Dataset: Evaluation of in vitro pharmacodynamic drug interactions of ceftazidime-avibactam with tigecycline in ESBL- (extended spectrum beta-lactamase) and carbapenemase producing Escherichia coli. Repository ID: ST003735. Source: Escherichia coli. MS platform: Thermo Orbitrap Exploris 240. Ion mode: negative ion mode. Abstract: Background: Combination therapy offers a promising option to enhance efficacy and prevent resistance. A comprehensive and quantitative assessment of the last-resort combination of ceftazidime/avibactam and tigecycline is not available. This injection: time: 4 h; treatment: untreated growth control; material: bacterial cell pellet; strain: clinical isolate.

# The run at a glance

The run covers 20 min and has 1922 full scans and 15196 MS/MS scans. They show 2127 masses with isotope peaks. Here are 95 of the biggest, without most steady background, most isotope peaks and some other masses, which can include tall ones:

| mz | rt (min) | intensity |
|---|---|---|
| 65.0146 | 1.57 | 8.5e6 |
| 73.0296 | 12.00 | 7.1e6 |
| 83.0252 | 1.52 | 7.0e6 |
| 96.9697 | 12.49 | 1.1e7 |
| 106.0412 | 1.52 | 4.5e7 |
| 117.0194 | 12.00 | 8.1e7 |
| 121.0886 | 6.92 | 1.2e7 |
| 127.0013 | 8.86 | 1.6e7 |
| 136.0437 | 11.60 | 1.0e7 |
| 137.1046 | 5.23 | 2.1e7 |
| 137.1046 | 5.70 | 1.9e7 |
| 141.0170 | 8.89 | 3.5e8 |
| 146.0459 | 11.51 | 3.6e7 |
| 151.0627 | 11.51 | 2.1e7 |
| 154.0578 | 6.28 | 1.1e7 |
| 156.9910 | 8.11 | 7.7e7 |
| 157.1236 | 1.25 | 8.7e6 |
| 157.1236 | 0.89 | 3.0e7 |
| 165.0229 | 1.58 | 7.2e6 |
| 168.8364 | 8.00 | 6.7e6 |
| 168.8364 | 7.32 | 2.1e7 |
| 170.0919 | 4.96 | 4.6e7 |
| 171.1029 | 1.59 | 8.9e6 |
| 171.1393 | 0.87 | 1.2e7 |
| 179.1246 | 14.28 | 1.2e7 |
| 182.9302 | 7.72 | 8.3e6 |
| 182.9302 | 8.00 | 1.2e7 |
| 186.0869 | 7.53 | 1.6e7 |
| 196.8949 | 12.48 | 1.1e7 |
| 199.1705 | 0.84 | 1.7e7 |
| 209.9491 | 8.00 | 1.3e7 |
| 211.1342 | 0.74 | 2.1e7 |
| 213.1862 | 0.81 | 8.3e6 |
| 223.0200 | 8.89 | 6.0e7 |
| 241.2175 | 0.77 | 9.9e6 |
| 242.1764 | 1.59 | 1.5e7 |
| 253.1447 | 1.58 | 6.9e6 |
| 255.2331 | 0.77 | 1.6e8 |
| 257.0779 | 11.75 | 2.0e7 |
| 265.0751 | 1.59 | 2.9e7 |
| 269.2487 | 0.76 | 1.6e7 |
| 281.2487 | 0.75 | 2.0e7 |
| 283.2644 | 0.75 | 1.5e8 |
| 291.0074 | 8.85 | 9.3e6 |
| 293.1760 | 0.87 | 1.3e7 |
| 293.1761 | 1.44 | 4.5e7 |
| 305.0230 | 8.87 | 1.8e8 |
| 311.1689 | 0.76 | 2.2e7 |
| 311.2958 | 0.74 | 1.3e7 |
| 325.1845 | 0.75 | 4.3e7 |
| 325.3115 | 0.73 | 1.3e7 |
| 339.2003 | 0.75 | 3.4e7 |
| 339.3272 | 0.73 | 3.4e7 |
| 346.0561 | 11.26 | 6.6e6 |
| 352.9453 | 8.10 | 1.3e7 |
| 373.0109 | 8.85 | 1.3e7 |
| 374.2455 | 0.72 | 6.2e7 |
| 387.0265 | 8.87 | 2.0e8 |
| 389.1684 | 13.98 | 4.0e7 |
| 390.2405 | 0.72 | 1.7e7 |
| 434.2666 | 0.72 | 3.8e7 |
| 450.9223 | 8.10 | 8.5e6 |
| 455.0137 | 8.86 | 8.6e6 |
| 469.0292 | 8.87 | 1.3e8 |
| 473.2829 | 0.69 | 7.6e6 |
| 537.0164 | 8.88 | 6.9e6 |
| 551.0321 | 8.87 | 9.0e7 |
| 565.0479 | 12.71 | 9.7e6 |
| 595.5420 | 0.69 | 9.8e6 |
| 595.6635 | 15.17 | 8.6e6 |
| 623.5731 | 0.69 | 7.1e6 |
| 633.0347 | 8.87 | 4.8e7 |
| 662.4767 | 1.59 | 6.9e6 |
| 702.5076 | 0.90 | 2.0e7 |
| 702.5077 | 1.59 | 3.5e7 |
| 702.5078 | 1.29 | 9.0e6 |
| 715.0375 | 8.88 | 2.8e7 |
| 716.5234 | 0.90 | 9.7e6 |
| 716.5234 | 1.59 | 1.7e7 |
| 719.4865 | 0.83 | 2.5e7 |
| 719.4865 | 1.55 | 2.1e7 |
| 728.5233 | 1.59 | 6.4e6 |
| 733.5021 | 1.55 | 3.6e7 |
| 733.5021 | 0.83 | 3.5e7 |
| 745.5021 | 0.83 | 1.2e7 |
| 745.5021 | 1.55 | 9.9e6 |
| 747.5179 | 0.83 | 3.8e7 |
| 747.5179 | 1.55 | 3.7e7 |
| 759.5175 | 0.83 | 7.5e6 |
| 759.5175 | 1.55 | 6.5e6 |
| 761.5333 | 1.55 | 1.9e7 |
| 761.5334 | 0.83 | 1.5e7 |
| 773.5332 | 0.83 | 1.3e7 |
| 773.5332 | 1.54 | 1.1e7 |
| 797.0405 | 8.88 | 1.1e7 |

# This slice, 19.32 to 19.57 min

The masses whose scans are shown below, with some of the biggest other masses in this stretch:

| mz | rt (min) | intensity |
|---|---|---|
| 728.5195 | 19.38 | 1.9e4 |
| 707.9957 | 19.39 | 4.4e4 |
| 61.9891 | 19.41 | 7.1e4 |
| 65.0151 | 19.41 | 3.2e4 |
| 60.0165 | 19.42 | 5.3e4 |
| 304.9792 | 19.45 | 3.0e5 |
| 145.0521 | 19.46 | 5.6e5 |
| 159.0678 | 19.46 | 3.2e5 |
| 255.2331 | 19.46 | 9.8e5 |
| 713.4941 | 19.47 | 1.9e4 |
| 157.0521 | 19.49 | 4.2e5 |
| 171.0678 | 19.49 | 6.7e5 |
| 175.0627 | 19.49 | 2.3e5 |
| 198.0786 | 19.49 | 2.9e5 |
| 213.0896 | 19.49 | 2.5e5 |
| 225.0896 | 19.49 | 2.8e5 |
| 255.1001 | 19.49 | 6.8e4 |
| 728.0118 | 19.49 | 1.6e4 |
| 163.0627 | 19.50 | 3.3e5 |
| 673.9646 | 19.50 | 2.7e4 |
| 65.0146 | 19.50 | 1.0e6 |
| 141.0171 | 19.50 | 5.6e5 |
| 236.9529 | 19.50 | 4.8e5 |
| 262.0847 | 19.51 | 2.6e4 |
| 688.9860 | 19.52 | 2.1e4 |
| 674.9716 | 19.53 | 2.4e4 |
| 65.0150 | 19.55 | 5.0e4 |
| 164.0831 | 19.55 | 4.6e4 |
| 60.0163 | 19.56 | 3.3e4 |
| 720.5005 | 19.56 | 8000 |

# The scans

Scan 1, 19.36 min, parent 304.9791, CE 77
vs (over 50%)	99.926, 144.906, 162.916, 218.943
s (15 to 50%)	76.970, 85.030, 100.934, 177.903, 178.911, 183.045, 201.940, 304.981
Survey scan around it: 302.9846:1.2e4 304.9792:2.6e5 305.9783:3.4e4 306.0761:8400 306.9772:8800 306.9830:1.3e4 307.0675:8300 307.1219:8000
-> Reads as inorganic or metal-containing ion. Estimated probability 0.80.

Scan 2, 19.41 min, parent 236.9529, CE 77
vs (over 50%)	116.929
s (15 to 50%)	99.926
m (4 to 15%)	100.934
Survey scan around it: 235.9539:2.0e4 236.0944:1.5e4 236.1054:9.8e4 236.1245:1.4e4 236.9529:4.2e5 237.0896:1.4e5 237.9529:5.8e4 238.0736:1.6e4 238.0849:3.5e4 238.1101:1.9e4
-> Reads as inorganic or metal-containing ion. This scan alone may not settle the call. Estimated probability 0.78.

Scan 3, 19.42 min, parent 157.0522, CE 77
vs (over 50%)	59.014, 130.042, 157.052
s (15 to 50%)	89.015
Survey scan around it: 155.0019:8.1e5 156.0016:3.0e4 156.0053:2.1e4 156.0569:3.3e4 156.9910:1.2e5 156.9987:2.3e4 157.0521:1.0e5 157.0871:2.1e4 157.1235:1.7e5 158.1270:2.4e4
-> Ion formula probably C8H5N4-. Estimated probability 0.53. The spectrum may be mixed.
Possible structures for C8H6N4 [M-H]- (probability):
  9% 5,6-dimethylpyrazine-2,3-dicarbonitrile, Cc1nc(C#N)c(C#N)nc1C
  3% butane-1,2,3,4-tetracarbonitrile, N#CCC(C#N)C(C#N)CC#N
  88% not listed
Peak assignments:
  130.042 = C7H4N3- (loss of HCN)
  157.052 = C8H5N4- precursor

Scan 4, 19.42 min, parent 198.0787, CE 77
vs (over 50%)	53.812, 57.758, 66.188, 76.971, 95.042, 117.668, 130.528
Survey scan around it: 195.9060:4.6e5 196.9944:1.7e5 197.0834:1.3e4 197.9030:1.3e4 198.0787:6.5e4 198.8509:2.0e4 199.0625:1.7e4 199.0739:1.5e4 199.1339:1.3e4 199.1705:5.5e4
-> Ion formula probably C10H8N5-. This scan alone may not settle the call. Much of the strong signal is not assigned to this ion.

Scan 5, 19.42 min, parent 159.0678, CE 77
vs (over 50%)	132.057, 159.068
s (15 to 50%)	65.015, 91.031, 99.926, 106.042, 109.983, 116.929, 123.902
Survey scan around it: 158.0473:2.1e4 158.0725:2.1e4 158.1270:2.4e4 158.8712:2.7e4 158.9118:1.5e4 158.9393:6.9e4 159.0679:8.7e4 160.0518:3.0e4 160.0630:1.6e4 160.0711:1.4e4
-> Ion C8H7N4-, likely [M-H]- of C8H8N4; structure open. This scan alone may not settle the call. Estimated probability 0.72. The spectrum may be mixed.
Peak assignments:
  65.015 = C3HN2- (loss of C5H6N2)
  91.031 = C5H3N2- (loss of C3H4N2)
  106.042 = C5H4N3- (loss of C3H3N)
  132.057 = C7H6N3- (loss of HCN)
  159.068 = C8H7N4- precursor

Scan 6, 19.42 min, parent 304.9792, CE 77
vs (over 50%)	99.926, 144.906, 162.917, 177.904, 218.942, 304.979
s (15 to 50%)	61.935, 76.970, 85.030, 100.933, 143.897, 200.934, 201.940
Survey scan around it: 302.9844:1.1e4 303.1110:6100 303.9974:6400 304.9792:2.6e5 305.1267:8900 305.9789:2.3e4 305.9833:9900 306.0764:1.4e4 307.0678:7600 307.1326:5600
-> Reads as inorganic or metal-containing ion. Estimated probability 0.80.

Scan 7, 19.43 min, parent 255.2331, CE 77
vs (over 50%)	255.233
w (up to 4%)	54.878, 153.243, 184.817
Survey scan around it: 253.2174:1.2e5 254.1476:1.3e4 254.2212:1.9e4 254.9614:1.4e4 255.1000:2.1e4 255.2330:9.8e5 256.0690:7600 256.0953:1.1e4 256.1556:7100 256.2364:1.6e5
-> The ion is C16H31O2-. This scan alone may not settle the call.

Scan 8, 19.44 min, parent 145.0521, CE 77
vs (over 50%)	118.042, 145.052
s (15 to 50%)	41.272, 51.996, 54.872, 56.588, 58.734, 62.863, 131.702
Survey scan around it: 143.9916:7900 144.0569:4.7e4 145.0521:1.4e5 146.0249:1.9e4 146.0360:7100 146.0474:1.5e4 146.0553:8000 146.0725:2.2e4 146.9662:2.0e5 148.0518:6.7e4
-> The ion is C7H5N4-. This scan alone may not settle the call. Much of the strong signal is not assigned to this ion.

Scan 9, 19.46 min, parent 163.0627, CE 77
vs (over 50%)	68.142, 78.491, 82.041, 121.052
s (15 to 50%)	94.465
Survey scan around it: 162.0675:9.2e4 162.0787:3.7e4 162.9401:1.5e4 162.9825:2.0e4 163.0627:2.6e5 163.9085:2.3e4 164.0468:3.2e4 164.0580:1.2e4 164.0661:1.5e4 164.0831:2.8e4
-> Ion formula probably C7H7N4O-. Estimated probability 0.68.
Peak assignments:
  82.041 = C3H4N3- (loss of C4H3NO)
  121.052 = C5H5N4- (loss of C2H2O)

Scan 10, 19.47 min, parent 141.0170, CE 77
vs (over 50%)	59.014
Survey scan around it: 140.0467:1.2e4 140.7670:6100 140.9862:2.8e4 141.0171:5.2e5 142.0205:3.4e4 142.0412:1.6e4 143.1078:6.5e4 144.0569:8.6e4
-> Ion formula probably C4H6NaO4-. Another ion of the same compound would help confirm this. Estimated probability 0.89.
Peak assignments:
  59.014 = C2H3O2- (loss of C2H3NaO2)

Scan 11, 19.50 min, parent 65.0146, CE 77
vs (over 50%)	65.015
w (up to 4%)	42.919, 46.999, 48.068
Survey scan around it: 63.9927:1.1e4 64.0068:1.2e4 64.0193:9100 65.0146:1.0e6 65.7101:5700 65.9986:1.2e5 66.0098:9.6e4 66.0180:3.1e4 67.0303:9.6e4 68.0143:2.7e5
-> Ion C3HN2-, likely [M-H]- of C3H2N2; structure open.

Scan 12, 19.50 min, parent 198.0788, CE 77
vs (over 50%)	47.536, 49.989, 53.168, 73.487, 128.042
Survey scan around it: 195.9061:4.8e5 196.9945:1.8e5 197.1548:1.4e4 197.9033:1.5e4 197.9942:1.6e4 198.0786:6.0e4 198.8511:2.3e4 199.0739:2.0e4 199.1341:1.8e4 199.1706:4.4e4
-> Ion formula probably C10H8N5-. This scan alone may not settle the call. Much of the strong signal is not assigned to this ion.

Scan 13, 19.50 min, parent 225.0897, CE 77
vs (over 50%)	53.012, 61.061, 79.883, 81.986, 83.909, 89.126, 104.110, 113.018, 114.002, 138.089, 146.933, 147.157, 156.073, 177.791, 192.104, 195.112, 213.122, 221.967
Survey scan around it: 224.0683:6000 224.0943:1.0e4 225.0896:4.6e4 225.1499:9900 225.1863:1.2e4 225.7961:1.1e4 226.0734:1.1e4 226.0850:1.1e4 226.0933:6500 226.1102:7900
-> Ion formula probably C11H9N6-. This scan alone may not settle the call. Much of the strong signal is not assigned to this ion.

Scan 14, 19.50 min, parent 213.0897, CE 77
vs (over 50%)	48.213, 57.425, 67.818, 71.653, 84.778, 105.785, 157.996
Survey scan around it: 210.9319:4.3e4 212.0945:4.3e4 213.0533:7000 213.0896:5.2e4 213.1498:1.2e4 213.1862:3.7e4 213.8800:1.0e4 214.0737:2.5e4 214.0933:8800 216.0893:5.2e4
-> Ion formula probably C10H9N6-. This scan alone may not settle the call. Much of the strong signal is not assigned to this ion. The spectrum may be mixed.

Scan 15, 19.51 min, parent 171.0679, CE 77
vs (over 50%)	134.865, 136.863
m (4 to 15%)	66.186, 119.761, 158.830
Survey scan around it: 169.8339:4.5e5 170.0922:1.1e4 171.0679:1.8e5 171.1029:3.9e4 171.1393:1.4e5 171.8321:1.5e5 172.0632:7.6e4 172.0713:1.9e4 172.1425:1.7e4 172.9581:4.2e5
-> The ion is C9H7N4-. This scan alone may not settle the call. Much of the strong signal is not assigned to this ion. The spectrum may be mixed.

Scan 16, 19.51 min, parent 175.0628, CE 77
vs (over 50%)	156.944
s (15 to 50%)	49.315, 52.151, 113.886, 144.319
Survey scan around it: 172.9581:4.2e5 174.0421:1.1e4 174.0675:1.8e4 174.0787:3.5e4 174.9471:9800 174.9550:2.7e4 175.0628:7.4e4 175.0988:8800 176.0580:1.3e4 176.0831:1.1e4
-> Ion formula probably C8H7N4O-. This scan alone may not settle the call. Much of the strong signal is not assigned to this ion.

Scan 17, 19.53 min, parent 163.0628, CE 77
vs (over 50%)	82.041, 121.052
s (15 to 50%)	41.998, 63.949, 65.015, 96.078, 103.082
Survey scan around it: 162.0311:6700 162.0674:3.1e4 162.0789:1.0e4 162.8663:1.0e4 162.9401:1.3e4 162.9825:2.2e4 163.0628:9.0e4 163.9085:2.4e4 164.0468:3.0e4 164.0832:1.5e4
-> Ion C7H7N4O-, likely [M-H]- of C7H8N4O; structure open. Estimated probability 0.87.
Peak assignments:
  41.998 = CNO-
  65.015 = C3HN2- (loss of C4H6N2O)
  82.041 = C3H4N3- (loss of C4H3NO)
  121.052 = C5H5N4- (loss of C2H2O)

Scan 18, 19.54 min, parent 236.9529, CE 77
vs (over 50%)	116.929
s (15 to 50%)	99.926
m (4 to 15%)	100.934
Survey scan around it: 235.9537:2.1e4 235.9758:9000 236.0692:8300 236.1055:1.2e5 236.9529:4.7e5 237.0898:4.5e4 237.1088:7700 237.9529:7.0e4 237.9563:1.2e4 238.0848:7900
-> Reads as inorganic or metal-containing ion. This scan alone may not settle the call. Estimated probability 0.78.

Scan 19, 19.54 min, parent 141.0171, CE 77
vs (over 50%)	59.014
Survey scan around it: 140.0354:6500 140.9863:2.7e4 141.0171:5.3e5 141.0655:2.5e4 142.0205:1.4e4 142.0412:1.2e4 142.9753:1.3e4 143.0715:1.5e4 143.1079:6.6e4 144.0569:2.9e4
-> Ion formula probably C4H6NaO4-. Another ion of the same compound would help confirm this. Estimated probability 0.85.
Peak assignments:
  59.014 = C2H3O2- (loss of C2H3NaO2)

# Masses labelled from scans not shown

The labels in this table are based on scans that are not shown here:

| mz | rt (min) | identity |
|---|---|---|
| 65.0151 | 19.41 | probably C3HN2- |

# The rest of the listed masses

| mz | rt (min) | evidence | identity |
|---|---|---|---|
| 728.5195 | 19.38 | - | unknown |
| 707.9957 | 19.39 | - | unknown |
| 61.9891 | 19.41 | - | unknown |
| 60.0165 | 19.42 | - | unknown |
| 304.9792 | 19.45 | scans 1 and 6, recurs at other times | probably an inorganic or metal-containing ion (perhaps background, or a peak's tail) |
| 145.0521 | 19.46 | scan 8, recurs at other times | probably C7H5N4- (the spectrum may be mixed) (perhaps background, or a peak's tail) |
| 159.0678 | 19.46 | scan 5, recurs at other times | probably C8H8N4 [M-H]- (the spectrum may be mixed) (perhaps background, or a peak's tail) |
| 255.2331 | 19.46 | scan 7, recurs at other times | probably C16H31O2- (perhaps background, or a peak's tail) |
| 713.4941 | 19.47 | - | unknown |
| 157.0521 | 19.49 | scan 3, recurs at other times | tentatively C8H5N4- (the spectrum may be mixed) (perhaps background, or a peak's tail) |
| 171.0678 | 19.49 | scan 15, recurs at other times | probably C9H7N4- (the spectrum may be mixed) (perhaps background, or a peak's tail) |
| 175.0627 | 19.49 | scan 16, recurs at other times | tentatively C8H7N4O- (the spectrum may be mixed) (perhaps background, or a peak's tail) |
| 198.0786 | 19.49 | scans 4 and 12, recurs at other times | tentatively C10H8N5- (the spectrum may be mixed) (perhaps background, or a peak's tail) |
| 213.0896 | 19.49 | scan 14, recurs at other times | tentatively C10H9N6- (the spectrum may be mixed) (perhaps background, or a peak's tail) |
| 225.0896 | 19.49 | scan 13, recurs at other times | tentatively C11H9N6- (the spectrum may be mixed) (perhaps background, or a peak's tail) |
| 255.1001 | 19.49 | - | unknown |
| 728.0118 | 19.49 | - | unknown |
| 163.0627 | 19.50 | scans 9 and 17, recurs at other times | probably C7H8N4O [M-H]- (perhaps background, or a peak's tail) |
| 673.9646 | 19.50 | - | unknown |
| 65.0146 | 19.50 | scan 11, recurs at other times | probably C3H2N2 [M-H]- (perhaps background, or a peak's tail) |
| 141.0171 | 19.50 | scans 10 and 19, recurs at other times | tentatively C4H6NaO4- (perhaps background, or a peak's tail) |
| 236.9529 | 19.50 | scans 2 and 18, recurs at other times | probably an inorganic or metal-containing ion (perhaps background, or a peak's tail) |
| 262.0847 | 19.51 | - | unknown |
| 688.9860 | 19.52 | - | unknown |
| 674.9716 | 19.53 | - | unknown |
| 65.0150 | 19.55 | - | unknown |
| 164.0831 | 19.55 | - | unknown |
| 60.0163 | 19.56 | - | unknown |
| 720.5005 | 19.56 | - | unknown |